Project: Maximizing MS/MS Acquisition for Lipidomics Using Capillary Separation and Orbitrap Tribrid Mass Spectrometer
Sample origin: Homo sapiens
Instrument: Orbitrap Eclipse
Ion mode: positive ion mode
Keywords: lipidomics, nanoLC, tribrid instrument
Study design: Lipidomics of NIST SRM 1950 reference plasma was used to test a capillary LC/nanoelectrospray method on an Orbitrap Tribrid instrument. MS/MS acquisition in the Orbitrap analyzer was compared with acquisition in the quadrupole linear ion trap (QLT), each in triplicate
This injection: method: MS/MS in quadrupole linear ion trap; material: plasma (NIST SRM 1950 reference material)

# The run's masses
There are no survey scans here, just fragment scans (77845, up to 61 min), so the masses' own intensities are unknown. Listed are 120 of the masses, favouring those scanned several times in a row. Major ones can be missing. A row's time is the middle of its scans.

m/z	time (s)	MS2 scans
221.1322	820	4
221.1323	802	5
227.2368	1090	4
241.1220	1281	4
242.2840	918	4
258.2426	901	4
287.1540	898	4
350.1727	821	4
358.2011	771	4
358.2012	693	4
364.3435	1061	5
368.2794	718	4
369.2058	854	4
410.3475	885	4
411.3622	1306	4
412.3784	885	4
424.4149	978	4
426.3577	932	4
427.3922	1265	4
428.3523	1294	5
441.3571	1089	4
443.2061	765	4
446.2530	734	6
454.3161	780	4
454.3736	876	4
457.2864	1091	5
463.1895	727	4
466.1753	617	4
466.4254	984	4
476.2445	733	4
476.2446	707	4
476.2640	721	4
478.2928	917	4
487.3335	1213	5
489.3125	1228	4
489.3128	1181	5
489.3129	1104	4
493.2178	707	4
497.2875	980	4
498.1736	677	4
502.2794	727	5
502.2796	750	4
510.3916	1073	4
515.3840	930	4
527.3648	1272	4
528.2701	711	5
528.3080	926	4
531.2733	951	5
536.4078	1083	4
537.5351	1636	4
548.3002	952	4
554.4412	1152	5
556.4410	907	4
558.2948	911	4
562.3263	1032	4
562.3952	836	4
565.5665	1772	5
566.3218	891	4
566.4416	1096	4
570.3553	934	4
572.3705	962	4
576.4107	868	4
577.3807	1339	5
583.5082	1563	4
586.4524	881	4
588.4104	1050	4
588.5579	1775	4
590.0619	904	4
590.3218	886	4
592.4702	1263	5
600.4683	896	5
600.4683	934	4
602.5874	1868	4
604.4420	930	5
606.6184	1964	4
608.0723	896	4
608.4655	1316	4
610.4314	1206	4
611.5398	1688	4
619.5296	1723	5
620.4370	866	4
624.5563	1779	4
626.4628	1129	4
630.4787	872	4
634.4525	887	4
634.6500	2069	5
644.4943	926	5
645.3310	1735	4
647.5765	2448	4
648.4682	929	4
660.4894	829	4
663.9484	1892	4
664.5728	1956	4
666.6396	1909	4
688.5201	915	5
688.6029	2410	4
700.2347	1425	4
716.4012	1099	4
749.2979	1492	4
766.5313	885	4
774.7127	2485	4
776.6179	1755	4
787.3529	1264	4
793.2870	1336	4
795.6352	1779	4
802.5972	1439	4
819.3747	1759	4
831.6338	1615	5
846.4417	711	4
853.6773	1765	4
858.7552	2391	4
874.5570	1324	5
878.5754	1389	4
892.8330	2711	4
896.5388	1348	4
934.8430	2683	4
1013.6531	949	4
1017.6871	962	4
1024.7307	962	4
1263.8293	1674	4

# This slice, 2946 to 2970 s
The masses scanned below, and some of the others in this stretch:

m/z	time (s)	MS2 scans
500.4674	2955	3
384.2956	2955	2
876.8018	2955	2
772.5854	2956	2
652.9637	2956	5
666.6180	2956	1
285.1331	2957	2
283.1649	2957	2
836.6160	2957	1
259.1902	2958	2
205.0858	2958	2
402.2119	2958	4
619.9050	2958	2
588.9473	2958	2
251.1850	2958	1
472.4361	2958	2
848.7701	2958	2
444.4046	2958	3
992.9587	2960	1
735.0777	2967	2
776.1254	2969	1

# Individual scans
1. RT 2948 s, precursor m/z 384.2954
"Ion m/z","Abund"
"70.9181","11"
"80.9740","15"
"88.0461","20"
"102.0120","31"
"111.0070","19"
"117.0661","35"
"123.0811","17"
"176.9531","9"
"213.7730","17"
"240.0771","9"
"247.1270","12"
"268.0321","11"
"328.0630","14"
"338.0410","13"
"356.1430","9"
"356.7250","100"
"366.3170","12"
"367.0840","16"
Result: Unknown.

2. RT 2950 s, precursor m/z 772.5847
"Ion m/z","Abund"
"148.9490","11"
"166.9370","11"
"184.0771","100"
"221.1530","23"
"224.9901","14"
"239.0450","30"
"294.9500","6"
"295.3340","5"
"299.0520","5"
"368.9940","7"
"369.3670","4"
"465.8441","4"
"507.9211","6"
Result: Ion formula probably C43H83NO8P+.

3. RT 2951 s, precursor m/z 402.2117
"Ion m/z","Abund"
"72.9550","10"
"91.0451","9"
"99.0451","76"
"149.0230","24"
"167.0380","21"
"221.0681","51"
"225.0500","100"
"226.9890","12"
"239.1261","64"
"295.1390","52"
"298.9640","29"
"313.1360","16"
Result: Likely siloxane background ion. A better scan would help confirm this. (p = 0.93)

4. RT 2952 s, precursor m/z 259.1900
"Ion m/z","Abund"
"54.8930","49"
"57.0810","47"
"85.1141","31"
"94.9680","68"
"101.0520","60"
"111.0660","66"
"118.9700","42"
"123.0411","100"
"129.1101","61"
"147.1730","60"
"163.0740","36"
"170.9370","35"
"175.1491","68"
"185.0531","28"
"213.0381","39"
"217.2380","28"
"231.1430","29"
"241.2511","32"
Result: No annotation.

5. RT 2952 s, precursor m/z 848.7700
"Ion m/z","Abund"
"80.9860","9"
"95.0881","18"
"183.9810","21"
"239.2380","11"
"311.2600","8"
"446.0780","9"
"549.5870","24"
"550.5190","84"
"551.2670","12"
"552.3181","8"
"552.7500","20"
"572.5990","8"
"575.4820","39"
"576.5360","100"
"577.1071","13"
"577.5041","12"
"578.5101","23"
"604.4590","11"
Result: Ion formula probably C53H102NO6+.

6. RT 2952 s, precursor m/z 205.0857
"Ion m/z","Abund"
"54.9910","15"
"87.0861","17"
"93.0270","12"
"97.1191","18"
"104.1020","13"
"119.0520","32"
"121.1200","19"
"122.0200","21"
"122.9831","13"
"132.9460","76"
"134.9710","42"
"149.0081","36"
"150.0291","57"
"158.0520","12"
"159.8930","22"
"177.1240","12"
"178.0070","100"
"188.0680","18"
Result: No confident match or formula.

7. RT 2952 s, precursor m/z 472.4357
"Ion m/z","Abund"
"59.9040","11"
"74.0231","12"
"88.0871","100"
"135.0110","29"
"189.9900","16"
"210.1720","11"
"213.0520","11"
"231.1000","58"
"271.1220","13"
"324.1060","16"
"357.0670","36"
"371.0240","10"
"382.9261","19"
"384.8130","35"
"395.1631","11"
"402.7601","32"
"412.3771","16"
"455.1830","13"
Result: Ion formula probably C28H58NO4+. Some main peaks are unassigned, so the spectrum may be mixed.

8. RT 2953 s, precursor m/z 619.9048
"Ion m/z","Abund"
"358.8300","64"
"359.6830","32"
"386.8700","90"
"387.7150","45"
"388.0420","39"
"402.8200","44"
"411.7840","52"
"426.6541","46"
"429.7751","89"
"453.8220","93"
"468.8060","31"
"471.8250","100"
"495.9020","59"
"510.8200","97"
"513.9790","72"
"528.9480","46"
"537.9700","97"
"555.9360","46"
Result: Likely inorganic or metal-containing ion. (p = 0.65)

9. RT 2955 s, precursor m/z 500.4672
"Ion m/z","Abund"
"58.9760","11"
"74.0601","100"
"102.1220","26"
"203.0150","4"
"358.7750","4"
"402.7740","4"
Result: Ion formula probably C30H62NO4+. (p = 0.81).
Peak formulas, by exact mass:
m/z 74.0601 C3H8NO+

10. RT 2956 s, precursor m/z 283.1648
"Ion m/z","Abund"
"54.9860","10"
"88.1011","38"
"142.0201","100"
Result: Ion formula probably C14H23N2O4+. A better scan would help confirm this. Some main peaks are unassigned, so the spectrum may be mixed.

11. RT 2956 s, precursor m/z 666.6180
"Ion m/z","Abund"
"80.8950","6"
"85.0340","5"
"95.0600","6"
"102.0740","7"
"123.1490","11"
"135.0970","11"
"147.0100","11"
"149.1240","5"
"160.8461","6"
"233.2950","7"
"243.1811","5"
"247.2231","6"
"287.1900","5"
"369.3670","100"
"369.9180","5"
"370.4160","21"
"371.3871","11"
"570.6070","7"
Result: The ion is C45H80NO2+. A better scan would help confirm this. Some main peaks are unassigned, so the spectrum may be mixed.

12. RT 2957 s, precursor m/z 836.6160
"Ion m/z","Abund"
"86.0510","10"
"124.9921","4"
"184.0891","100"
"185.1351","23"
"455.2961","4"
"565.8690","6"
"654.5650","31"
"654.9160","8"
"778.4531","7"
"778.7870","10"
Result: Ion formula probably C48H87NO8P+. (p = 0.54)

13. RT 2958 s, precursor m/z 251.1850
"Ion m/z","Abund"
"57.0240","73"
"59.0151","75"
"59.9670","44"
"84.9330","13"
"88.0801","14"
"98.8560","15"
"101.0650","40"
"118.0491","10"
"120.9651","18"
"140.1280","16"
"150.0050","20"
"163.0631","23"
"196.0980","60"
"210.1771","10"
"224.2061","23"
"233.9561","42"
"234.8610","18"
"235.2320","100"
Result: Unknown.

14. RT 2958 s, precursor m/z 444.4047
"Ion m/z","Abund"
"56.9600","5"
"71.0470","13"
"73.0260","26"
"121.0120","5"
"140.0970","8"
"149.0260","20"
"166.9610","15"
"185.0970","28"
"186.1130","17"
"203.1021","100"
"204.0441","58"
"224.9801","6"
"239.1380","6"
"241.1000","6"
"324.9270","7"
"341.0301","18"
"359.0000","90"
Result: Ion formula probably C26H54NO4+. Some main peaks are unassigned, so the spectrum may be mixed.

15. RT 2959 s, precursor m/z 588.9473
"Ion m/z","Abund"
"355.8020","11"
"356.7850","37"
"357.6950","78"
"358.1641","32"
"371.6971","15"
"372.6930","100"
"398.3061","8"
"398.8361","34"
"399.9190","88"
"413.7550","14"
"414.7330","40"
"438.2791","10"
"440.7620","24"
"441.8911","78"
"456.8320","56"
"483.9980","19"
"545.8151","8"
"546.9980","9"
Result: Likely inorganic or metal-containing ion. (p = 0.65)

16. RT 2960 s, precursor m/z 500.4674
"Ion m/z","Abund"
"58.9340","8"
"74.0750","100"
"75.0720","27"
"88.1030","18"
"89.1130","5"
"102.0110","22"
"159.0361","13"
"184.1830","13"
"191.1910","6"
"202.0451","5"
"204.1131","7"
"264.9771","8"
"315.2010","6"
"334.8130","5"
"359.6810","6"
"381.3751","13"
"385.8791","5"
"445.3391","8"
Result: Ion formula probably C30H62NO4+. A better scan would help confirm this. Some main peaks are unassigned, so the spectrum may be mixed.

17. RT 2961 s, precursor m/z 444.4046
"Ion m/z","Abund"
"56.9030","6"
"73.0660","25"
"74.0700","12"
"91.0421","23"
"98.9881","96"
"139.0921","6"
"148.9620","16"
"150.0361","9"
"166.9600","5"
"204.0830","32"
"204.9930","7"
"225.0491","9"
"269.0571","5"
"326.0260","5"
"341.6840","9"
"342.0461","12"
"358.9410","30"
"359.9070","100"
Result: The ion is C26H54NO4+. A better scan would help confirm this. Some main peaks are unassigned, so the spectrum may be mixed.

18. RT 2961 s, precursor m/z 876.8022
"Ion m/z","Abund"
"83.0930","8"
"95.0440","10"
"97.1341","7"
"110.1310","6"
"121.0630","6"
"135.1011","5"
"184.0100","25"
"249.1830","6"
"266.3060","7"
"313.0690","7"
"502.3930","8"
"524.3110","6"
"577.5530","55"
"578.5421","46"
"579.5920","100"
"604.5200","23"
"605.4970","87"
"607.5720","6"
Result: Ion formula probably C55H106NO6+.

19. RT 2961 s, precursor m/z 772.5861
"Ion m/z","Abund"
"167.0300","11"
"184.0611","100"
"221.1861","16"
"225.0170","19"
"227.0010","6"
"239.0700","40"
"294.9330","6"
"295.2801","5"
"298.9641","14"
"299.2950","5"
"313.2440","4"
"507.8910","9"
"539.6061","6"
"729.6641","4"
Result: Ion formula probably C43H83NO8P+. A better scan would help confirm this.

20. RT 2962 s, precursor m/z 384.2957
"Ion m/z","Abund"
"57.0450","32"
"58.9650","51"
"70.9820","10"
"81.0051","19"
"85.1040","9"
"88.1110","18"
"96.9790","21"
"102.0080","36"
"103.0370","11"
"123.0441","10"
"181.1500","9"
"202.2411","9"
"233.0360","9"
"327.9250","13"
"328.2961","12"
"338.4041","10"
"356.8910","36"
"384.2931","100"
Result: No confident match or formula.

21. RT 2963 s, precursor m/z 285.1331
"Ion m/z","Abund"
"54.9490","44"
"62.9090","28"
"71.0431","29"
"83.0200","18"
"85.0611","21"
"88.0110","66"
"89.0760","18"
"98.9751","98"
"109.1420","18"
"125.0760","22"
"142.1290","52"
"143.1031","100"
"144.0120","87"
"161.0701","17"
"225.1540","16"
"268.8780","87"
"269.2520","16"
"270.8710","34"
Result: Unknown.

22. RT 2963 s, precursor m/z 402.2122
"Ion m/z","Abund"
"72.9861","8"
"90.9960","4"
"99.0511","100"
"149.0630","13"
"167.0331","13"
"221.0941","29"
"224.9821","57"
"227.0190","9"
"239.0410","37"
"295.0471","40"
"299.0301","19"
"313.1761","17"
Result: Likely siloxane background ion. A better scan would help confirm this. (p = 0.93)

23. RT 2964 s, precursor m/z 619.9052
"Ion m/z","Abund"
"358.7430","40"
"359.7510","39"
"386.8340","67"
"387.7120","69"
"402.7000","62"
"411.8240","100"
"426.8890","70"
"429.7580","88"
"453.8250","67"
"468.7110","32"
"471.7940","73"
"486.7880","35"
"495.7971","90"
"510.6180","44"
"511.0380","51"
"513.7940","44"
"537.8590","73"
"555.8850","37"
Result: Likely inorganic or metal-containing ion. (p = 0.65)

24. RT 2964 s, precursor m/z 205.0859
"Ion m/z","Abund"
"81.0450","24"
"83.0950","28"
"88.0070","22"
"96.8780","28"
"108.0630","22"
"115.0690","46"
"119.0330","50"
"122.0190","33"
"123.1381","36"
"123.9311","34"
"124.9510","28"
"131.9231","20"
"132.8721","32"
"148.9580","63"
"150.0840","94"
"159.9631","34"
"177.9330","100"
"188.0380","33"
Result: No confident match or formula.

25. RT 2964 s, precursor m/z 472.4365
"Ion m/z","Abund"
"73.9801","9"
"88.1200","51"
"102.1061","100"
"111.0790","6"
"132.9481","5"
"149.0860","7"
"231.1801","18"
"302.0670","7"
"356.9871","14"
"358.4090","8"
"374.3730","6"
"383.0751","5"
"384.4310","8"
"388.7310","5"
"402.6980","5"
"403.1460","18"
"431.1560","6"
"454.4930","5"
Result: Ion formula probably C28H58NO4+. A better scan would help confirm this. Some main peaks are unassigned, so the spectrum may be mixed.

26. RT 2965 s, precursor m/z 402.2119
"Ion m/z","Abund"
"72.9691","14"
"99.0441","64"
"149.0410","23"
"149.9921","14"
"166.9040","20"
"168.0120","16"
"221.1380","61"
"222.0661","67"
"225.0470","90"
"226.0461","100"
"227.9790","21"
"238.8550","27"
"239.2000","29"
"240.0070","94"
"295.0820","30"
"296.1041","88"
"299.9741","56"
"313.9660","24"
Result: Ion formula probably C19H32NO8+. Some main peaks are unassigned, so the spectrum may be mixed.

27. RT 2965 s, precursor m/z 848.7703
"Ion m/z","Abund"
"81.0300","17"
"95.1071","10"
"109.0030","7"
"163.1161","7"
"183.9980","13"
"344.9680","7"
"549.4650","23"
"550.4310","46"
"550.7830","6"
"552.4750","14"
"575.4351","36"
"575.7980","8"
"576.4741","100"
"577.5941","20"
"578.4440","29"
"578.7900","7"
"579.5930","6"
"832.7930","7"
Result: Ion formula probably C53H102NO6+.

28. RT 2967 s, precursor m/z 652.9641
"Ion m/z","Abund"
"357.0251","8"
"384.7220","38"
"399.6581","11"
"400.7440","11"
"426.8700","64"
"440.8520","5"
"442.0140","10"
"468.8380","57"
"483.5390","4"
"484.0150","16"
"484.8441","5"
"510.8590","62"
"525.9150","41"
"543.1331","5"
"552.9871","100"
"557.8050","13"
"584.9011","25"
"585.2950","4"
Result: Likely inorganic or metal-containing ion. (p = 0.65)

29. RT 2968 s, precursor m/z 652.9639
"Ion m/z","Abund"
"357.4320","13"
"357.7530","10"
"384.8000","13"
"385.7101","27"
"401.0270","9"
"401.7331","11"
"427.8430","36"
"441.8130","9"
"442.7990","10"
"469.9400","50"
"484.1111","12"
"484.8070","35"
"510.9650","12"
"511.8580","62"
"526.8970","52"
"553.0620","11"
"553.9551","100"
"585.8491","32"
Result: Likely inorganic or metal-containing ion. (p = 0.65)

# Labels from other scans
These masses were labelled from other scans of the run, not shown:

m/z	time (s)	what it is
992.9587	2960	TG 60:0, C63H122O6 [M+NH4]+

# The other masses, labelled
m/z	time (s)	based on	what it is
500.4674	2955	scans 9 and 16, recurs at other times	tentatively C30H62NO4+ (perhaps background, or a peak's tail)
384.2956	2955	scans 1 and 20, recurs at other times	not assigned (perhaps background, or a peak's tail)
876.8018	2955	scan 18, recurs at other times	tentatively C55H106NO6+ (perhaps background, or a peak's tail)
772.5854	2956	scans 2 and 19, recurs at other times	tentatively C43H83NO8P+ (perhaps background, or a peak's tail)
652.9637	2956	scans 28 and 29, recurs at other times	probably an inorganic or metal-containing ion (perhaps background, or a peak's tail)
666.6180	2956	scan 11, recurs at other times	probably C45H80NO2+ (the spectrum may be mixed) (perhaps background, or a peak's tail)
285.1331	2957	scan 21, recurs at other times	not assigned (perhaps background, or a peak's tail)
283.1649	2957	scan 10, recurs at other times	tentatively C14H23N2O4+ (the spectrum may be mixed) (perhaps background, or a peak's tail)
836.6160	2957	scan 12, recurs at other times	tentatively C48H87NO8P+ (perhaps background, or a peak's tail)
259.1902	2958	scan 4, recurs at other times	not assigned (perhaps background, or a peak's tail)
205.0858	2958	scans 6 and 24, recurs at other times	not assigned (perhaps background, or a peak's tail)
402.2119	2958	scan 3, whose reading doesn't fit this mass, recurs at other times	not assigned (perhaps background, or a peak's tail)
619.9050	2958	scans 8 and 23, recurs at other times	probably an inorganic or metal-containing ion (perhaps background, or a peak's tail)
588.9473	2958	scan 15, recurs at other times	probably an inorganic or metal-containing ion (perhaps background, or a peak's tail)
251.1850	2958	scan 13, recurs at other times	not assigned (perhaps background, or a peak's tail)
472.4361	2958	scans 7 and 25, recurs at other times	tentatively C28H58NO4+ (the spectrum may be mixed) (perhaps background, or a peak's tail)
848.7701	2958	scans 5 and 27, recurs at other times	tentatively C53H102NO6+ (perhaps background, or a peak's tail)
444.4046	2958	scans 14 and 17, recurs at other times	tentatively C26H54NO4+ (the spectrum may be mixed) (perhaps background, or a peak's tail)
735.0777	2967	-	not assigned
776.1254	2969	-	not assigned